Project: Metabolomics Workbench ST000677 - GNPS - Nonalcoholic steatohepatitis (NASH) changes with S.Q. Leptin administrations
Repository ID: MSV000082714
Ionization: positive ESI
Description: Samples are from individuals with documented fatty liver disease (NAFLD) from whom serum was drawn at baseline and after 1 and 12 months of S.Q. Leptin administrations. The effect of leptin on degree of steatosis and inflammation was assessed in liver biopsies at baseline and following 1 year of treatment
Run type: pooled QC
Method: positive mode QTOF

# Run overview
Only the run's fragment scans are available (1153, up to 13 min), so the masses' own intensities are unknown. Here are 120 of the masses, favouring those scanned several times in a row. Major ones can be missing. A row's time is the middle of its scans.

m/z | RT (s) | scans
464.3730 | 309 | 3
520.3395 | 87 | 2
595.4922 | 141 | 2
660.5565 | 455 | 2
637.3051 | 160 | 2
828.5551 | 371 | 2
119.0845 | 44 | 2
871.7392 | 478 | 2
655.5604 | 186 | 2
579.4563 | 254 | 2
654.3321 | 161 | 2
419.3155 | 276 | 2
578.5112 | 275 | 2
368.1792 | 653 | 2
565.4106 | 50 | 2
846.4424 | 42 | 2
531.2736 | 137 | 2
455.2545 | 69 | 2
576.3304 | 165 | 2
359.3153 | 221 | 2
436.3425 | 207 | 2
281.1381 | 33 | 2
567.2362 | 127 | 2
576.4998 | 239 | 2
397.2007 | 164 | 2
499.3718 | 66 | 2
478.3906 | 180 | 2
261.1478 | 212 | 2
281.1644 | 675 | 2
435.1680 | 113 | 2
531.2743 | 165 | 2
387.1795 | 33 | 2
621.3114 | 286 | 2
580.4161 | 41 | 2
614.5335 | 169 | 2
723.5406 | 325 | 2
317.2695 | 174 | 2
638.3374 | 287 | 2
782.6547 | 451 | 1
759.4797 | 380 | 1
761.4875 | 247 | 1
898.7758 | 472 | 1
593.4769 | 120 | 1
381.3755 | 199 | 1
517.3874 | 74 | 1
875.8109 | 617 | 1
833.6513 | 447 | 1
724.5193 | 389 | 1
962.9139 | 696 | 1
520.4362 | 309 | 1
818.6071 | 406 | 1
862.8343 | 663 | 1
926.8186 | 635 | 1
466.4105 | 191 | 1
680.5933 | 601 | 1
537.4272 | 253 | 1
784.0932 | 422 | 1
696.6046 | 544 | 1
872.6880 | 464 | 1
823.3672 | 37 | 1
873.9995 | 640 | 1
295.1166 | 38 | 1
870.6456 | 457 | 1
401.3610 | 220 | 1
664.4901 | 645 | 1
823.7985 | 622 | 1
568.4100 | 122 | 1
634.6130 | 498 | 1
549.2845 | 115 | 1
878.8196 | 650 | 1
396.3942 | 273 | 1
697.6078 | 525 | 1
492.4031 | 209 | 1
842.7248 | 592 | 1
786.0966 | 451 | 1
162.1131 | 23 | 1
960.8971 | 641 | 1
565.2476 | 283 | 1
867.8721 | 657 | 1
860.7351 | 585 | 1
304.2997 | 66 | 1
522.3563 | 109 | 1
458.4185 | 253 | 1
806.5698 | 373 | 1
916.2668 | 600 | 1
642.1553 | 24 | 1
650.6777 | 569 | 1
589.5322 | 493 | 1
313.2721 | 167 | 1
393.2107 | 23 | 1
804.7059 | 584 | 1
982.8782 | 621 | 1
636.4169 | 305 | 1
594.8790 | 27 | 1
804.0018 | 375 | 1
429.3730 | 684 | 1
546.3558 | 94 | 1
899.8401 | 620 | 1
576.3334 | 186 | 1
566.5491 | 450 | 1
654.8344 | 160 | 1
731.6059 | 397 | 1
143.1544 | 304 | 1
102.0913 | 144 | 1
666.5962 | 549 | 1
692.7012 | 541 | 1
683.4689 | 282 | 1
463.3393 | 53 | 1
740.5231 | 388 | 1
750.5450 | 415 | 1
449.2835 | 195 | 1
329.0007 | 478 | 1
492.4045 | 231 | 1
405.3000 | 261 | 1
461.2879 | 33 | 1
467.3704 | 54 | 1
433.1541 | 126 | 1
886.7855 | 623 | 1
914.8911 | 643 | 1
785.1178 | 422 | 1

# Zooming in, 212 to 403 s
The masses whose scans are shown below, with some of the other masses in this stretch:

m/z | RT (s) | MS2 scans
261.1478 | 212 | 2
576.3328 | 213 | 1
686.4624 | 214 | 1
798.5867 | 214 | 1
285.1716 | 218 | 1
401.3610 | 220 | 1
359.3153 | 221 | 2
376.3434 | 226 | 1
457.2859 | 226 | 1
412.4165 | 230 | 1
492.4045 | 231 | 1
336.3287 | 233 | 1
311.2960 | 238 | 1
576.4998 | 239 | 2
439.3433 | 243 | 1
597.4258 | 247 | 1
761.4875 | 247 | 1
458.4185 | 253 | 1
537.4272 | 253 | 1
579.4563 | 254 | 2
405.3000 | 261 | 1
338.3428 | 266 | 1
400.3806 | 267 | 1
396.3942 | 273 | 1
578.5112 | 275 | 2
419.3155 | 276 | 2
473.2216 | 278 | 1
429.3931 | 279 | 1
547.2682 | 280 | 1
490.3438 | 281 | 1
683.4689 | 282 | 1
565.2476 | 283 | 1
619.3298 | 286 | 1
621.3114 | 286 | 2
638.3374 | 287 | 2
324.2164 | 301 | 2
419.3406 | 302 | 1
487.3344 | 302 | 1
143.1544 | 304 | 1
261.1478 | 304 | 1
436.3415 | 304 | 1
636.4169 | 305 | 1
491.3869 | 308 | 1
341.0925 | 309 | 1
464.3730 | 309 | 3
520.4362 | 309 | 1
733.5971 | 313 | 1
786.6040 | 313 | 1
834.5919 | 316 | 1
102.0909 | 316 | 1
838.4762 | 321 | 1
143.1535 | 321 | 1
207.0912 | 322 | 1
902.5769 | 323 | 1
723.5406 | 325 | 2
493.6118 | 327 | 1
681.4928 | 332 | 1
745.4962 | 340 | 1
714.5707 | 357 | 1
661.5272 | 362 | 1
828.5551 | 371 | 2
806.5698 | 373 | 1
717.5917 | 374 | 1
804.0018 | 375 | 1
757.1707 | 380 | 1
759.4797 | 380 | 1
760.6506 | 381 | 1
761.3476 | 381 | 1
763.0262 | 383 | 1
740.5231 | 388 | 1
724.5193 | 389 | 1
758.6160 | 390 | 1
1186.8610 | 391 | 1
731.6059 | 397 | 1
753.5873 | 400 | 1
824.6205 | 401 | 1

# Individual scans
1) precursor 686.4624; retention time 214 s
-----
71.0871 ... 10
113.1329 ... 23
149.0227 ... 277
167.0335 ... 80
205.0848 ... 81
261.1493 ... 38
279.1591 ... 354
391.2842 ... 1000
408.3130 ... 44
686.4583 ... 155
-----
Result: Best ion formula, uncertain: C40H64NO8+. This ion alone may not settle the call. Confidence 0.70.
Peaks:
- 149.0227 C8H5O3+
- 167.0335 C8H7O4+
- 205.0848 C12H13O3+
- 279.1591 C16H23O4+
- 391.2842 C24H39O4+
- 408.3130 C24H42NO4+
- 686.4583 precursor

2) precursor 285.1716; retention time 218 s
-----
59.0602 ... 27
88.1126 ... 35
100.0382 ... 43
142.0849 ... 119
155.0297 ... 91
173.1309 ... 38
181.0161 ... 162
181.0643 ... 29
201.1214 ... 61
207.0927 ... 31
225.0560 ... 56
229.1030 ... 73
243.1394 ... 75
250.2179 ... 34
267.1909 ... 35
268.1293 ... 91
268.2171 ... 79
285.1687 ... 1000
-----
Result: Fragments with one fitting formula: 88.1126 C5H14N+, 59.0602 C2H7N2+. Formula: undetermined. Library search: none.

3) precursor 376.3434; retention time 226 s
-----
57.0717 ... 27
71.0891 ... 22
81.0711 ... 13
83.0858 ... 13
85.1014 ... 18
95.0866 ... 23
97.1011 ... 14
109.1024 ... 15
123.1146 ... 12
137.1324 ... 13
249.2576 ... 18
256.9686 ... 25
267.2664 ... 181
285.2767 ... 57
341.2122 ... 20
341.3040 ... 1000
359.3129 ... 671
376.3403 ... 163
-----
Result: Best ion formula, uncertain: C21H46NO4+. This ion alone may not settle the call. Confidence 0.81.
Peaks:
- 341.3040 C21H41O3+ loss of H2O + NH3
- 376.3403 precursor

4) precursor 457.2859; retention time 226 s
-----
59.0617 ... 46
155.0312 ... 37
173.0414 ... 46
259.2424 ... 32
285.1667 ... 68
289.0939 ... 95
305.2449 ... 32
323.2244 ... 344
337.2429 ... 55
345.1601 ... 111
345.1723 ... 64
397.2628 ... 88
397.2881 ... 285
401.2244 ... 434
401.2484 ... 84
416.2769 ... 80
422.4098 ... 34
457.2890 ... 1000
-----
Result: Mass differences fit C4H8 to 401.2244, C2H4O2 to 397.2628. Formula: undetermined. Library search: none.

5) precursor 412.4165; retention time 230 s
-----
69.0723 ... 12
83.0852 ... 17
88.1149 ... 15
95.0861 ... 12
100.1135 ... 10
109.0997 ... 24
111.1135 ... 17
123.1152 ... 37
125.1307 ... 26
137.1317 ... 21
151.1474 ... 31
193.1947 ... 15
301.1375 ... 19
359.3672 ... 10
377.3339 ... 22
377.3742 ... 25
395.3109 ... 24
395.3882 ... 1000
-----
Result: C26H54NO2+; most likely C26H50O2 as [M+NH4]+. No structure assigned. Confidence 0.81.
Peaks:
- 395.3882 C26H51O2+ loss of NH3

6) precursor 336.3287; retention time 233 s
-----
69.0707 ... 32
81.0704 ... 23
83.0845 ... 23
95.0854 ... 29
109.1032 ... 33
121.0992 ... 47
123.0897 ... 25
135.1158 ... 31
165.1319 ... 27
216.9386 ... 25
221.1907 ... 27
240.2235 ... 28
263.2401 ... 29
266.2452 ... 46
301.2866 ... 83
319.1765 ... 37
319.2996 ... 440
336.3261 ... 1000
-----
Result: Best ion formula, uncertain: C22H42NO+. A better scan would help confirm this. Confidence 0.80.
Peaks:
- 69.0707 C5H9+
- 81.0704 C6H9+
- 83.0845 C6H11+
- 95.0854 C7H11+
- 221.1907 C15H25O+
- 319.2996 C22H39O+ loss of NH3
- 336.3261 precursor

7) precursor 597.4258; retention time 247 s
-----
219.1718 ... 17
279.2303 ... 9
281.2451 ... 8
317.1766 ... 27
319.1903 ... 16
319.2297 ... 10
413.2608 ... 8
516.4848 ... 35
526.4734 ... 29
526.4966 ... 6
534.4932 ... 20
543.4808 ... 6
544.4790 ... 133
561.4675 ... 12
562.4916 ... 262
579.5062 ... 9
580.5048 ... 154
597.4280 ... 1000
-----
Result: Best ion formula, uncertain: C36H62KO4+. This ion alone may not settle the call.

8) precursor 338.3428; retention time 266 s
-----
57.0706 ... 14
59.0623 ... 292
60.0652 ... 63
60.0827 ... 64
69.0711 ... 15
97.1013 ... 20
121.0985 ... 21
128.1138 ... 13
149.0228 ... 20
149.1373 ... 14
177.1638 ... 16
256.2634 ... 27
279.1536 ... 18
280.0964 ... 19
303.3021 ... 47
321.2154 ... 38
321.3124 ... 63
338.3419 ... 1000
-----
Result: Ion formula C22H44NO+; adduct and structure open. A better scan would help confirm this.

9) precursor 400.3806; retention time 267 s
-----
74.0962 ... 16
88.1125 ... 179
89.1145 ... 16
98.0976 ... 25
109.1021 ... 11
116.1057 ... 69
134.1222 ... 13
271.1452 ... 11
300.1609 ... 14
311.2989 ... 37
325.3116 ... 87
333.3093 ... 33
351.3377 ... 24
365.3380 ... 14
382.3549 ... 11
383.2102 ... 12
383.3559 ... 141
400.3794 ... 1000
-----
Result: Fragments with one fitting formula: 109.1021 C8H13+, 88.1125 C5H14N+, 74.0962 C4H12N+. Formula: undetermined. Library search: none.

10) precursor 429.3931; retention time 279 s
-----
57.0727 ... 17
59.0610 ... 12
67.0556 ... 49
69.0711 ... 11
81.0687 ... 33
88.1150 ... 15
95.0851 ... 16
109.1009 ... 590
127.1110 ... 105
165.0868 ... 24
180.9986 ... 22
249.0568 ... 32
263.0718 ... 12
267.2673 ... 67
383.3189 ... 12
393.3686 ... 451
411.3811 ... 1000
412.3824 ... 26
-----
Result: Mass differences fit H2O to 411.3811. Fragments with one fitting formula: 109.1009 C8H13+. Formula: undetermined. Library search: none.

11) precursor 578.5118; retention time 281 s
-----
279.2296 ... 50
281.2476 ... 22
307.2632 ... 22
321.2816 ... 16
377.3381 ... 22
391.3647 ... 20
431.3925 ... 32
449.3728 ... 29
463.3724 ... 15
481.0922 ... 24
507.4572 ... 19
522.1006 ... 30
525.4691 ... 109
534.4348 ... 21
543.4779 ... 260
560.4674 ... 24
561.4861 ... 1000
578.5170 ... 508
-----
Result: C36H68NO4+; most likely C36H64O4 as [M+NH4]+. No structure assigned. Confidence 0.85.
Peaks:
- 525.4691 C36H61O2+ loss of 2 H2O + NH3
- 543.4779 C36H63O3+ loss of H2O + NH3
- 561.4861 C36H65O4+ loss of NH3
- 578.5170 precursor

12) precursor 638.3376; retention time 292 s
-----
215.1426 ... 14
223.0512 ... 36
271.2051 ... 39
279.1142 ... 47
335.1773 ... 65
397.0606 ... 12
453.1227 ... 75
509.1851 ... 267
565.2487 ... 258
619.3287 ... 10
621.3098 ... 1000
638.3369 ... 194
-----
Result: Best ion formula, uncertain: C33H54NO7P2+. Confidence 0.59.
Chance of each structure for C33H50O7P2 [M+NH4]+:
- CC(C)(C)c1ccc(OP2OCC3(CO2)COP(=O)(Oc2ccc(C(C)(C)C)cc2C(C)(C)C)OC3)c(C(C)(C)C)c1 (0.39)
- something else (0.61)
Peaks:
- 279.1142 C15H20O3P+
- 335.1773 C19H28O3P+
- 453.1227 C21H27O7P2+
- 509.1851 C25H35O7P2+
- 565.2487 C29H43O7P2+ loss of C4H11N
- 621.3098 C33H51O7P2+ loss of NH3
- 638.3369 precursor

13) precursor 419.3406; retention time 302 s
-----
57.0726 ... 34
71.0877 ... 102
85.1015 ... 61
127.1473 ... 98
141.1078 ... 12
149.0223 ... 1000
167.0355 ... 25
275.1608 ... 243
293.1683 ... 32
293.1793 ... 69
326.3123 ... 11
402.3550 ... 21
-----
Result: Fragments with one fitting formula: 127.1473 C9H19+, 85.1015 C6H13+. Formula: undetermined. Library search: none.

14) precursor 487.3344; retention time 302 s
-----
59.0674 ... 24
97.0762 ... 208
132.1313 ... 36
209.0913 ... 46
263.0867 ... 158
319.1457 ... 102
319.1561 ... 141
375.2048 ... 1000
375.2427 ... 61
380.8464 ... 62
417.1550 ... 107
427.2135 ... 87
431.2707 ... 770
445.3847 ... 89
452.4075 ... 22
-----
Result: Mass differences fit C4H8 to 431.2707. Fragments with one fitting formula: 97.0762 C5H9N2+. Candidate ion formulas, none certain: C32H43N2O2+ 0.11. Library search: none.

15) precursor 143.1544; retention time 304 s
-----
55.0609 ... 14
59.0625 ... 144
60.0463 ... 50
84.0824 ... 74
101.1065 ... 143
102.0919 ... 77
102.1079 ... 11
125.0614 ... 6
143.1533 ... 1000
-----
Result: Best ion formula, uncertain: C8H19N2+. This ion alone may not settle the call.

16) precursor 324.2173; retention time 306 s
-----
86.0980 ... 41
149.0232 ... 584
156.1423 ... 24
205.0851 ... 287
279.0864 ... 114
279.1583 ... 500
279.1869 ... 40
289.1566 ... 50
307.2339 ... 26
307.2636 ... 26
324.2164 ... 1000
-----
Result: Best ion formula, uncertain: C18H30NO4+. This spectrum alone may not be enough to confirm it. Confidence 0.79.
Chance of each structure for C18H26O4 [M+NH4]+:
- Dipentyl phthalate, CCCCCOC(=O)c1ccccc1C(=O)OCCCCC (0.28)
- something else (0.72)
Peaks:
- 149.0232 C8H5O3+
- 279.1583 C16H23O4+ loss of C2H7N
- 324.2164 precursor

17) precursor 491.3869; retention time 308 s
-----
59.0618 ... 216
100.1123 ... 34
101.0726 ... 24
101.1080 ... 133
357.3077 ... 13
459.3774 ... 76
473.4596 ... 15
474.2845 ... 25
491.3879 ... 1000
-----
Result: Fragments with one fitting formula: 101.1080 C5H13N2+, 100.1123 C6H14N+. Formula: undetermined. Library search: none.

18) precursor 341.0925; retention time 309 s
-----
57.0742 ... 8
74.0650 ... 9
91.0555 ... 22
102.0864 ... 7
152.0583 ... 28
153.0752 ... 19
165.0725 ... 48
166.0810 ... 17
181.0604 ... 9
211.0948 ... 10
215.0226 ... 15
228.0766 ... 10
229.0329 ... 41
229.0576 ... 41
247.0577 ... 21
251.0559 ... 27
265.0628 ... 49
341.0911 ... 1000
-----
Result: Candidate ion formulas, none certain: C13H17N4O5S+ 0.13. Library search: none.

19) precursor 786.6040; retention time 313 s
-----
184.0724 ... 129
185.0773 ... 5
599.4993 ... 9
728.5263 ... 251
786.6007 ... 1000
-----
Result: Best ion formula, uncertain: C44H85NO8P+. Confidence 0.81.
Peaks:
- 184.0724 C5H15NO4P+
- 728.5263 C40H75NO8P+ loss of C4H10
- 786.6007 precursor

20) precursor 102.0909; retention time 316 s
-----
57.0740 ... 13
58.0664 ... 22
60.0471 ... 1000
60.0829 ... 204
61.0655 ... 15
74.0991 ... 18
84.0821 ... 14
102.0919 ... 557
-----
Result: Best ion formula, uncertain: C5H12NO+.

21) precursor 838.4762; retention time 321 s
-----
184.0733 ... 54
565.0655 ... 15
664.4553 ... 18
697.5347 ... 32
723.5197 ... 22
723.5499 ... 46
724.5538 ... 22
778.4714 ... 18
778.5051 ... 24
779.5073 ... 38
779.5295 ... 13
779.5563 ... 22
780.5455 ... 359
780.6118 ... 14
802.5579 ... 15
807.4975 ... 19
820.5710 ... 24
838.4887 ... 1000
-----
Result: Best ion formula, uncertain: C48H69KN3O7+. This ion alone may not settle the call.

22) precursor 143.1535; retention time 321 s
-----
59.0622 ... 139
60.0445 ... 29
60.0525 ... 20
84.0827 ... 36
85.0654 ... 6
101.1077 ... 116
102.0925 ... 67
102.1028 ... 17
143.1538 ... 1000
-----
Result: Best ion formula, uncertain: C8H19N2+. This spectrum alone may not be enough to confirm it.

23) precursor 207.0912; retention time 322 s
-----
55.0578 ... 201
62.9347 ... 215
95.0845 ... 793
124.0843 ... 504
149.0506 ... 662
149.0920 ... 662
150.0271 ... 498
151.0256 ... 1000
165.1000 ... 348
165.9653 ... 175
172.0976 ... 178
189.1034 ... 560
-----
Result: Formula: undetermined. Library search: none.

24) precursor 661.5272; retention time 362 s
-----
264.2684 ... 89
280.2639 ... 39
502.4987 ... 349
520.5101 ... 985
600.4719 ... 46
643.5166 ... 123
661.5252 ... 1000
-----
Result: Probably PE-Cer 34:1;O2, C36H73N2O6P, as [M+H]+. Confidence 0.73.
Peaks:
- 264.2684 C18H34N+
- 502.4987 C34H64NO+
- 520.5101 C34H66NO2+
- 600.4719 C34H67NO5P+ loss of C2H7NO
- 643.5166 C36H72N2O5P+ loss of H2O
- 661.5252 precursor

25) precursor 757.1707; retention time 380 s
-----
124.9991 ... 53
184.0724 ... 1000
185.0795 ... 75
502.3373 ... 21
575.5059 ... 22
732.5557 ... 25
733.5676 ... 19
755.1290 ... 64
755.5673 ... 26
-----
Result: Candidate ion formulas, none certain: C37H34NaO16+ 0.16. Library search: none.

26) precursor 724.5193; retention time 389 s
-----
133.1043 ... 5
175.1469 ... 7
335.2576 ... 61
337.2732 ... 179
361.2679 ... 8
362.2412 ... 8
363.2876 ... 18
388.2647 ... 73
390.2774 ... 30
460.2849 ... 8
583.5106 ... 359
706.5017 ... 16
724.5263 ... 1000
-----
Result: Best ion formula, uncertain: C41H73NO7P+. What was isolated is the M+2 isotope of that ion. Confidence 0.82.

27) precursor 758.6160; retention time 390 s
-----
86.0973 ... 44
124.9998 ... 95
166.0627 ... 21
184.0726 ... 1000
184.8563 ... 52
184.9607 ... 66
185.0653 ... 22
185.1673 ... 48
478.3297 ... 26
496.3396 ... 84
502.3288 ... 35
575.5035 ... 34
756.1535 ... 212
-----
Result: C42H85N3O6P+; most likely C42H81N2O6P as [M+NH4]+. No structure assigned. Confidence 0.81.
Peaks:
- 86.0973 C5H12N+
- 124.9998 C2H6O4P+

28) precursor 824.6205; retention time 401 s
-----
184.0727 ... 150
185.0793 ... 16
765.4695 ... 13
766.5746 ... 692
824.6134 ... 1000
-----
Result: Best ion formula, uncertain: C47H87NO8P+.
Peaks:
- 184.0727 C5H15NO4P+
- 766.5746 C44H81NO7P+ loss of C3H6O
- 824.6134 precursor

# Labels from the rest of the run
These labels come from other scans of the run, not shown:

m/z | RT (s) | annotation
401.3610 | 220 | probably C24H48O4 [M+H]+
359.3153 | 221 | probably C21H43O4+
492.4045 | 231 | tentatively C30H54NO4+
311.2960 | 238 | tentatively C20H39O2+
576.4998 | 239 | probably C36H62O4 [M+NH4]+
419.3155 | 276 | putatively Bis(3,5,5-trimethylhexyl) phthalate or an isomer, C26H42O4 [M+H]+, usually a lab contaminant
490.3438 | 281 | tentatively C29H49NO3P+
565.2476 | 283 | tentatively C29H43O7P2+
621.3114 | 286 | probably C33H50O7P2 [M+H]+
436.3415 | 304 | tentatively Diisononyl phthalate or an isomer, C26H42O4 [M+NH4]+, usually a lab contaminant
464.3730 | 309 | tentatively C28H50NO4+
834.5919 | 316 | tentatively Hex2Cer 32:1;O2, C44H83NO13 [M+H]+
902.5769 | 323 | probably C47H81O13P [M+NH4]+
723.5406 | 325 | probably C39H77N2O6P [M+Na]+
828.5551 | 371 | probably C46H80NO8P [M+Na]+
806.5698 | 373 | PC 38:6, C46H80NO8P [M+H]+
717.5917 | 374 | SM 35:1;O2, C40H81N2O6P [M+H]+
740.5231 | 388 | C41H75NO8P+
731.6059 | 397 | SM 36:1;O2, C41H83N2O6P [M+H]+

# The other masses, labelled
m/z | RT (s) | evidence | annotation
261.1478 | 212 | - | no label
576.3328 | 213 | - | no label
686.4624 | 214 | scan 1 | tentatively C40H64NO8+
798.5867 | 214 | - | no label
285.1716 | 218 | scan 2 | no label
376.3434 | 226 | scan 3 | tentatively C21H46NO4+
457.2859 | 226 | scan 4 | no label
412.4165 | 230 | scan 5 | probably C26H50O2 [M+NH4]+
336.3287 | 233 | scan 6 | tentatively C22H42NO+
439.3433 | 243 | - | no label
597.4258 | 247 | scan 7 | tentatively C36H62KO4+
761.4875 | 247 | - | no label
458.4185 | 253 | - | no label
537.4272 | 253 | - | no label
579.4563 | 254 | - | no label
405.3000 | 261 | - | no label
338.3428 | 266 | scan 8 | probably C22H44NO+
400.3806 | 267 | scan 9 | no label
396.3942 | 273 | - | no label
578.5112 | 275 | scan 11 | probably C36H64O4 [M+NH4]+
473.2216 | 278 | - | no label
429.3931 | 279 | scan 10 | no label
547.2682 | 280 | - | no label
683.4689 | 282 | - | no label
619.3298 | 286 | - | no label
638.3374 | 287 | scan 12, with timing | probably [M+NH4]+ of the molecule that gives 621.3114 (C33H50O7P2)
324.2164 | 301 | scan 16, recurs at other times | tentatively C18H30NO4+ (perhaps background, or a peak's tail)
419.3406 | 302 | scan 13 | no label
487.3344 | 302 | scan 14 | no label
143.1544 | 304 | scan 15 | tentatively C8H19N2+
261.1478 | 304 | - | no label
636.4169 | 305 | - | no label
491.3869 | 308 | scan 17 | no label
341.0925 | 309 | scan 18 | no label
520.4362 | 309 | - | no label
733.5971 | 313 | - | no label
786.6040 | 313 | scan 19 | tentatively C44H85NO8P+
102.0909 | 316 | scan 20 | tentatively C5H12NO+
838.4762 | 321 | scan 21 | tentatively C48H69KN3O7+
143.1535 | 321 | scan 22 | tentatively C8H19N2+
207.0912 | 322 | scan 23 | no label
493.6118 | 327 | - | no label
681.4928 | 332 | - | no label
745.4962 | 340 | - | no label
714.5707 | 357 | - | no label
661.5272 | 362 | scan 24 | likely PE-Cer 34:1;O2, C36H73N2O6P [M+H]+
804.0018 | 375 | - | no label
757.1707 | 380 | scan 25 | no label
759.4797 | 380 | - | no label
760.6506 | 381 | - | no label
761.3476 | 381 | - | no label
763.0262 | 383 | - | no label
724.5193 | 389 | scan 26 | perhaps an isotope peak of C41H73NO7P+
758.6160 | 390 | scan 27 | probably C42H81N2O6P [M+NH4]+
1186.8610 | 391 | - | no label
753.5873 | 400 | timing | probably [M+Na]+ of the molecule that gives 731.6059 (SM 36:1;O2)
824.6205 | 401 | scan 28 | tentatively C47H87NO8P+

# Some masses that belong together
- At 286 s, 2 masses probably come from one molecule, C33H50O7P2: 621.3114 [M+H]+ and 638.3374 [M+NH4]+.
- At 397 s, 2 masses probably come from one molecule, SM 36:1;O2 (C41H83N2O6P): 731.6059 [M+H]+ and 753.5873 [M+Na]+.